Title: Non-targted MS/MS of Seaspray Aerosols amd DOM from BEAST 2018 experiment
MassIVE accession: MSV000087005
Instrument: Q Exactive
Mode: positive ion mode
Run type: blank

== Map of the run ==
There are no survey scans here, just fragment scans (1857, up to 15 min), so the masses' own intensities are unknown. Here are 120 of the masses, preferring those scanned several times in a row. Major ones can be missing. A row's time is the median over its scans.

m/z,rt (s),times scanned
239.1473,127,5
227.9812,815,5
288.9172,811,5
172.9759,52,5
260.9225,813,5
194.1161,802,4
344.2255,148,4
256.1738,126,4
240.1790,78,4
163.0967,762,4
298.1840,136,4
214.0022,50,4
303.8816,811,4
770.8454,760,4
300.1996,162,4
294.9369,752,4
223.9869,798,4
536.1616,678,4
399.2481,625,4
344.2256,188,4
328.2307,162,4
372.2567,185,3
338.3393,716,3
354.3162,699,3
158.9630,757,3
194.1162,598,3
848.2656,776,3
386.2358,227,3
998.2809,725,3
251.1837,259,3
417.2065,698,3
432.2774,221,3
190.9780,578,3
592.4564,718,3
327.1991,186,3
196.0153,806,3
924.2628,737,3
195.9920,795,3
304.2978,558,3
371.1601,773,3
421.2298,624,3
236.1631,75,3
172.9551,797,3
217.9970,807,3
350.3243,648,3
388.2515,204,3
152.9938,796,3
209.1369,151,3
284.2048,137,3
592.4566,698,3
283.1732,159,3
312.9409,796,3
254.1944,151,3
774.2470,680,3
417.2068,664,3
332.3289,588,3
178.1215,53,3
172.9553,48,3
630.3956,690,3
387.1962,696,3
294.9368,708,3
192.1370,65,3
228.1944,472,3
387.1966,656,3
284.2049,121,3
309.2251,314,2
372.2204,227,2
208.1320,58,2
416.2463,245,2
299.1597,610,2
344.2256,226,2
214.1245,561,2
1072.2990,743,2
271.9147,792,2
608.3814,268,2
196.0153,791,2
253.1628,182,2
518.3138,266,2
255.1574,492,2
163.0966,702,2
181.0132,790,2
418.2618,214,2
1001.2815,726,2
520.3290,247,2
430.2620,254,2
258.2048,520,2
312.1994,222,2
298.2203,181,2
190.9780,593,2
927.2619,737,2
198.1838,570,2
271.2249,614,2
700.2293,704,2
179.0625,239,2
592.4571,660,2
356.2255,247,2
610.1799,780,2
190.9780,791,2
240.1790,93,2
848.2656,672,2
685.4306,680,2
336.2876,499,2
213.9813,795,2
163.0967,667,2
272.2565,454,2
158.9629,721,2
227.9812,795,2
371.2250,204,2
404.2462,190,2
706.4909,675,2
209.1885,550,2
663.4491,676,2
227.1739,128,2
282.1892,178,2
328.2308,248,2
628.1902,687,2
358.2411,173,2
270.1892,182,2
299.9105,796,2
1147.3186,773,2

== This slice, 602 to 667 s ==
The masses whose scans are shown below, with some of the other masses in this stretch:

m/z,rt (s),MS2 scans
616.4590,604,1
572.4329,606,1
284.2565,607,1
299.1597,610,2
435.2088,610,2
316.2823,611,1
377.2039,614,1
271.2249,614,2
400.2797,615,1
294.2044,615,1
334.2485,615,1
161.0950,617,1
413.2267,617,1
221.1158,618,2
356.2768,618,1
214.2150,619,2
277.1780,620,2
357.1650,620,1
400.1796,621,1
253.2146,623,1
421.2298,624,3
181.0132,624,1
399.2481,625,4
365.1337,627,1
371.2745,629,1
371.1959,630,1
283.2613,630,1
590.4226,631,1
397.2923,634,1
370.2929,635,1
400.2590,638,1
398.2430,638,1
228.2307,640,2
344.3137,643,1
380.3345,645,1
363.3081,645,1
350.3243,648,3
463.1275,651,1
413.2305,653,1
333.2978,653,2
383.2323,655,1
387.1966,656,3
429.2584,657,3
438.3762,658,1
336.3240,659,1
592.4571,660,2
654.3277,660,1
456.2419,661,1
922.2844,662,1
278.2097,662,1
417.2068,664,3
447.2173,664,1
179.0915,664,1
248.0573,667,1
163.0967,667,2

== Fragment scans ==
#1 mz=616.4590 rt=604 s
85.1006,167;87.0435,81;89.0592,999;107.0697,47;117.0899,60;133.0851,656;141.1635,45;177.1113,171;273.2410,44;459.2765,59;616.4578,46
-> Tentatively CCCCCCCCCCOCCOCCOCCOCCOCCOCCOCCOCCOCCOCCO or a related isomer (C30H62O11, [M+NH4]+). Estimated probability 0.60. Class: Organooxygen compounds.
Annotated peaks:
  616.4578 = C30H66NO11+ (precursor)
  459.2765 = C20H43O11+
  273.2410 = C16H33O3+
  177.1113 = C8H17O4+
  141.1635 = C10H21+
  133.0851 = C6H13O3+
  117.0899 = C6H13O2+
  107.0697 = C4H11O3+
  89.0592 = C4H9O2+
  87.0435 = C4H7O2+
  85.1006 = C6H13+

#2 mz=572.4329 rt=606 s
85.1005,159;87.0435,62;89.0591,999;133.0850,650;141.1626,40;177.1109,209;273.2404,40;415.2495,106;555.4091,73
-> Tentatively CCCCCCCCCCOCCOCCOCCOCCOCCOCCOCCOCCOCCO or a related isomer (C28H58O10, [M+NH4]+). Estimated probability 0.56.
Annotated peaks:
  273.2404 = C16H33O3+
  177.1109 = C8H17O4+
  141.1626 = C10H21+
  133.0850 = C6H13O3+
  89.0591 = C4H9O2+
  87.0435 = C4H7O2+
  85.1005 = C6H13+

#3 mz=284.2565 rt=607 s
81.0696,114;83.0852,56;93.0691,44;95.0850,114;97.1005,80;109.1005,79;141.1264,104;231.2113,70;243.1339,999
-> Unassigned.

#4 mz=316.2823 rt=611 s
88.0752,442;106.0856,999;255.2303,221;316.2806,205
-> [M+H]+ of C18H37NO3; probably N,N-bis(2-hydroxyethyl)tetradecanamide, CCCCCCCCCCCCCC(=O)N(CCO)CCO or a near isomer. Estimated probability 0.73.
Annotated peaks:
  316.2806 = C18H38NO3+ (precursor)
  255.2303 = C16H31O2+ (loss of C2H7NO)
  106.0856 = C4H12NO2+
  88.0752 = C4H10NO+

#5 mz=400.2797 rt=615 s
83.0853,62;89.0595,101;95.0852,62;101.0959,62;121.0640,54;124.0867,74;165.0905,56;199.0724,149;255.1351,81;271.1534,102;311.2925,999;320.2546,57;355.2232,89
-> No annotation.

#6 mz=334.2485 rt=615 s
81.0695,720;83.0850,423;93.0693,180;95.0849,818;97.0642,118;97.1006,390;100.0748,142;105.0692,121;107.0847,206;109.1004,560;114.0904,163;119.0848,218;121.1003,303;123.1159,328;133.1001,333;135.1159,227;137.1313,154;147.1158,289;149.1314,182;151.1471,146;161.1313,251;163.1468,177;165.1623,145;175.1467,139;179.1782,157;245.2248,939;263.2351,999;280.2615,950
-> No annotation.

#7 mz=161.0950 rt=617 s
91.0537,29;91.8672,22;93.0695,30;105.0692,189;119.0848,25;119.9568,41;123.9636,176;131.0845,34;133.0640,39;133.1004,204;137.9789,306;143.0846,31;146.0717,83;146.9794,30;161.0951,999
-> Ion formula C11H13O+; adduct and structure open. Possibly formed in the source. Estimated probability 0.97.
Annotated peaks:
  161.0951 = C11H13O+ (precursor)
  146.0717 = C10H10O+•
  143.0846 = C11H11+ (loss of H2O)
  133.1004 = C10H13+ (loss of CO)
  133.0640 = C9H9O+ (loss of C2H4)
  131.0845 = C10H11+ (loss of CH2O)
  119.0848 = C9H11+ (loss of C2H2O)
  105.0692 = C8H9+ (loss of C3H4O)
  93.0695 = C7H9+ (loss of C4H4O)
  91.0537 = C7H7+ (loss of C4H6O)

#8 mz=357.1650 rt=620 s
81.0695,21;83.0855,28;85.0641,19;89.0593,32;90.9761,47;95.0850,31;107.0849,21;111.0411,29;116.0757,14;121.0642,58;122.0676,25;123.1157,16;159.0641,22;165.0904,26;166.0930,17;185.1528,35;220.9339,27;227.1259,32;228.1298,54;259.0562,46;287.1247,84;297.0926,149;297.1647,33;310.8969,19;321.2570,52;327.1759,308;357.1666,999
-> Ion formula probably C19H26NaO5+.

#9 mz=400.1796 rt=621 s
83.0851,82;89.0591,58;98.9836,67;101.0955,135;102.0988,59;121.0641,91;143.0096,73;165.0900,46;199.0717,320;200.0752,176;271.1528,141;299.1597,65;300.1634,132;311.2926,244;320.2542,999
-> Not annotated.

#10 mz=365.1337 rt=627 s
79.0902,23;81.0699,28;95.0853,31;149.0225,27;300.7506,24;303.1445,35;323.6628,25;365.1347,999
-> Ion formula probably C20H22NaO5+.

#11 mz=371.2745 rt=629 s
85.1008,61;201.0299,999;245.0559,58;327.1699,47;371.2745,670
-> Formula candidates: C19H40NaO5+ 0.22.

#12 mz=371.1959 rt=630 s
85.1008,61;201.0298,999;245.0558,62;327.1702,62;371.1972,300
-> Formula candidates: C19H32O5P+ 0.41.

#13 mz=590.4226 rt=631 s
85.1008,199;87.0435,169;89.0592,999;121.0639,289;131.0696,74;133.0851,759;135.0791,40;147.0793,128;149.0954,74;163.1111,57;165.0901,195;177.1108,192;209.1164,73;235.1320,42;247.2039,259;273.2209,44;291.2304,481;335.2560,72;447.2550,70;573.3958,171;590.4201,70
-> Tentatively CCCCCCCCCc1ccc(OCCOCCOCCOCCOCCOCCOCCOCCO)cc1 or a related isomer (C31H56O9, [M+NH4]+). Estimated probability 0.52.
Annotated peaks:
  590.4201 = C31H60NO9+ (precursor)
  573.3958 = C31H57O9+ (loss of NH3)
  447.2550 = C22H39O9+
  291.2304 = C19H31O2+
  247.2039 = C17H27O+
  235.1320 = C14H19O3+
  209.1164 = C12H17O3+
  165.0901 = C10H13O2+
  163.1111 = C11H15O+
  149.0954 = C10H13O+
  147.0793 = C10H11O+
  135.0791 = C9H11O+
  131.0696 = C6H11O3+
  121.0639 = C8H9O+
  87.0435 = C4H7O2+
  85.1008 = C6H13+
Candidates for C31H56O9 [M+NH4]+, with the chance of each:
  CCCCCCCCCc1ccc(OCCOCCOCCOCCOCCOCCOCCOCCO)cc1, p=0.30
  CCCCCCC(C)(C)c1ccc(OCCOCCOCCOCCOCCOCCOCCOCCO)cc1, p=0.20
  other, p=0.50

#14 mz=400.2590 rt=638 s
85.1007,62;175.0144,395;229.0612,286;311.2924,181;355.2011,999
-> Formula candidates: C21H39NO4P+ 0.35. Neutral losses: C2H7N to 355.2011.

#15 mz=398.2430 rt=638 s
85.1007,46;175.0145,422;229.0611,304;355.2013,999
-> Formula candidates: C21H37NO4P+ 0.78. If right, neutral C21H36NO4P, [M+H]+. Under C21H37NO4P+: fragments: 355.2013 C19H32O4P+, 229.0611 C10H14O4P+, 175.0145 C6H8O4P+, 85.1007 C6H13+.

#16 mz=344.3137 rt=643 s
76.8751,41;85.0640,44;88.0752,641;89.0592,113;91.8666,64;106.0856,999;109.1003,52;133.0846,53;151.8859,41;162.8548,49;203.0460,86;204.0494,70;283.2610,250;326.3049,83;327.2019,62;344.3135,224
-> [M+H]+ of C20H41NO3; probably N,N-bis(2-hydroxyethyl)hexadecanamide, CCCCCCCCCCCCCCCC(=O)N(CCO)CCO or a near isomer. Estimated probability 0.76.
Annotated peaks:
  344.3135 = C20H42NO3+ (precursor)
  283.2610 = C18H35O2+ (loss of C2H7NO)
  109.1003 = C8H13+
  106.0856 = C4H12NO2+
  88.0752 = C4H10NO+
  85.0640 = C5H9O+

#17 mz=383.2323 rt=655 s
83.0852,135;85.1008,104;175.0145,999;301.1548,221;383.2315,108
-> Formula candidates: C21H36O4P+ 0.54. If right, neutral C21H35O4P, [M+H]+. Under C21H36O4P+: assigned product ions: 301.1548 C15H26O4P+, 175.0145 C6H8O4P+, 85.1008 C6H13+, 83.0852 C6H11+.

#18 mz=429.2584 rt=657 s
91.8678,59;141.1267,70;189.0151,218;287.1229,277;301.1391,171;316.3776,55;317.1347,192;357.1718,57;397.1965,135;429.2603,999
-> Likely formula C24H38O5 ([M+Na]+, ion C24H38NaO5+). Estimated probability 0.92. Class: Benzene and substituted derivatives.
Annotated peaks:
  429.2603 = C24H38NaO5+ (precursor)
  317.1347 = C16H22NaO5+
  301.1391 = C16H22NaO4+
  287.1229 = C15H20NaO4+
  189.0151 = C8H6NaO4+
  141.1267 = C9H17O+

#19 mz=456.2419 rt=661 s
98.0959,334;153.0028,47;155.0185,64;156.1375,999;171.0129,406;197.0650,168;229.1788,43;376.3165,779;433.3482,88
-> No confident match or formula.

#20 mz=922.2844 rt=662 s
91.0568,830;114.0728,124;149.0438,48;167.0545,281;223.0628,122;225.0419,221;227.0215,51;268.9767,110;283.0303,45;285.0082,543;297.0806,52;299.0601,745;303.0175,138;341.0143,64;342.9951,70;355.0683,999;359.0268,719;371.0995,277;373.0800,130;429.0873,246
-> Likely siloxane background ion. Estimated probability 0.95.

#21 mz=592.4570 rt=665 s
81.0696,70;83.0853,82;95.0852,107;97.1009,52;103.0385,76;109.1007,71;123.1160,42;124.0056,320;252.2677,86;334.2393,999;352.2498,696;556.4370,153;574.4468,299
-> Likely formula C32H65NO6S ([M+H]+, ion C32H66NO6S+). Estimated probability 0.95.
Annotated peaks:
  574.4468 = C32H64NO5S+ (loss of H2O)
  556.4370 = C32H62NO4S+ (loss of 2 H2O)
  352.2498 = C17H38NO4S+
  334.2393 = C17H36NO3S+
  252.2677 = C17H34N+
  124.0056 = C2H6NO3S+
  123.1160 = C9H15+
  109.1007 = C8H13+
  103.0385 = C4H7O3+
  97.1009 = C7H13+
  95.0852 = C7H11+
  83.0853 = C6H11+
  81.0696 = C6H9+
Candidates for C32H65NO6S [M+H]+, with the chance of each:
  CC(C)CCCCCCCCCCCC(O)C(CS(=O)(=O)O)NC(=O)C(O)CCCCCCCCCCC(C)C, p=0.12
  CCCCCCCCCCCCCCC(O)C(CS(=O)(=O)O)NC(=O)C(O)CCCCCCCCCCCCC, p=0.03
  other, p=0.85

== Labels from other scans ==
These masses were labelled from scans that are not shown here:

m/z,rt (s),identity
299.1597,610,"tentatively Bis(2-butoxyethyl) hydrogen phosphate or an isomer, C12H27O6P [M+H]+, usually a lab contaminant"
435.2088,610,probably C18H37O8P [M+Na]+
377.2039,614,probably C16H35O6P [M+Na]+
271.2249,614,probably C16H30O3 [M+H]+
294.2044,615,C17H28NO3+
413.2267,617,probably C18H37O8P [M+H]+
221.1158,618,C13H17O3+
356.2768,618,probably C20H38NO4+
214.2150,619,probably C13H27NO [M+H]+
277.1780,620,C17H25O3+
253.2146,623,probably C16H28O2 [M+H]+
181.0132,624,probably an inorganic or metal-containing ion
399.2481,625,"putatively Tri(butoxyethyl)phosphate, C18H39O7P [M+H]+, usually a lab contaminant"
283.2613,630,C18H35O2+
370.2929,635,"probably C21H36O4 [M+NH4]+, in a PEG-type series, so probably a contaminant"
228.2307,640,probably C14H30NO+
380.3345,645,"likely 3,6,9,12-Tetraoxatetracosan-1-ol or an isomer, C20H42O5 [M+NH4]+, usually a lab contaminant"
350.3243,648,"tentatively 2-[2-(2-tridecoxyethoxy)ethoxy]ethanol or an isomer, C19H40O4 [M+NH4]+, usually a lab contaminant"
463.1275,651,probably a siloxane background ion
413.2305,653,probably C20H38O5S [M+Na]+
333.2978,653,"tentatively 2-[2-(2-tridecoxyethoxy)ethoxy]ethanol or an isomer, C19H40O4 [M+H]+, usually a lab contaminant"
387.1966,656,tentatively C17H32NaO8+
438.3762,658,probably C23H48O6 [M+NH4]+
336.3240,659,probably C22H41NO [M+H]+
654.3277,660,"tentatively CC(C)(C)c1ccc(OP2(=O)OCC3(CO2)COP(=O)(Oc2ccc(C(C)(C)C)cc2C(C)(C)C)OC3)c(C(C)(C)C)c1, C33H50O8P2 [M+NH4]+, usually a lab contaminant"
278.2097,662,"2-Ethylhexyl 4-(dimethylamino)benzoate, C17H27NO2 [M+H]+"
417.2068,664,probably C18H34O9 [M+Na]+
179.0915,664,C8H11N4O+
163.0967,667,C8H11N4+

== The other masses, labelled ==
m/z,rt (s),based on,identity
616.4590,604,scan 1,"tentatively CCCCCCCCCCOCCOCCOCCOCCOCCOCCOCCOCCOCCOCCO or an isomer, C30H62O11 [M+NH4]+, usually a lab contaminant"
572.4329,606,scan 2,"tentatively CCCCCCCCCCOCCOCCOCCOCCOCCOCCOCCOCCOCCO or an isomer, C28H58O10 [M+NH4]+, usually a lab contaminant"
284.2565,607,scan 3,unassigned
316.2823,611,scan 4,"likely N,N-bis(2-hydroxyethyl)tetradecanamide or an isomer, C18H37NO3 [M+H]+, usually a lab contaminant"
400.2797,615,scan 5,unassigned
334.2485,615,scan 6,unassigned
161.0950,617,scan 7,probably C11H13O+
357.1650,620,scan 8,tentatively C19H26NaO5+
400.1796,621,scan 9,unassigned
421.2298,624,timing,"probably [M+Na]+ of the molecule that gives 399.2481 (putatively Tri(butoxyethyl)phosphate), usually a lab contaminant"
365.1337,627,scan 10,tentatively C20H22NaO5+
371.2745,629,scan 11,unassigned
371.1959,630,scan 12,unassigned
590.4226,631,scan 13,"tentatively CCCCCCCCCc1ccc(OCCOCCOCCOCCOCCOCCOCCOCCO)cc1 or an isomer, C31H56O9 [M+NH4]+, usually a lab contaminant"
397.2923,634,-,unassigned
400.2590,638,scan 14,unassigned
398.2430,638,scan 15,unassigned
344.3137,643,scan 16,"likely N,N-bis(2-hydroxyethyl)hexadecanamide or an isomer, C20H41NO3 [M+H]+, usually a lab contaminant"
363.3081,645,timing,"probably [M+H]+ of the molecule that gives 380.3345 (likely 3,6,9,12-Tetraoxatetracosan-1-ol or an isomer), usually a lab contaminant"
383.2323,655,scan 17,unassigned
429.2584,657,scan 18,probably C24H38O5 [M+Na]+
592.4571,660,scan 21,probably C32H65NO6S [M+H]+
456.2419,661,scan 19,unassigned
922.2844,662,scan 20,probably a siloxane background ion
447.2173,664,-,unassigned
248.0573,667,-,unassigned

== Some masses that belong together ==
- At 625 s, 2 masses probably come from one molecule, putatively Tri(butoxyethyl)phosphate (C18H39O7P), usually a lab contaminant: 399.2481 [M+H]+ and 421.2298 [M+Na]+.
- At 645 s, 2 masses probably come from one molecule, likely 3,6,9,12-Tetraoxatetracosan-1-ol or an isomer (C20H42O5), usually a lab contaminant: 380.3345 [M+NH4]+ and 363.3081 [M+H]+.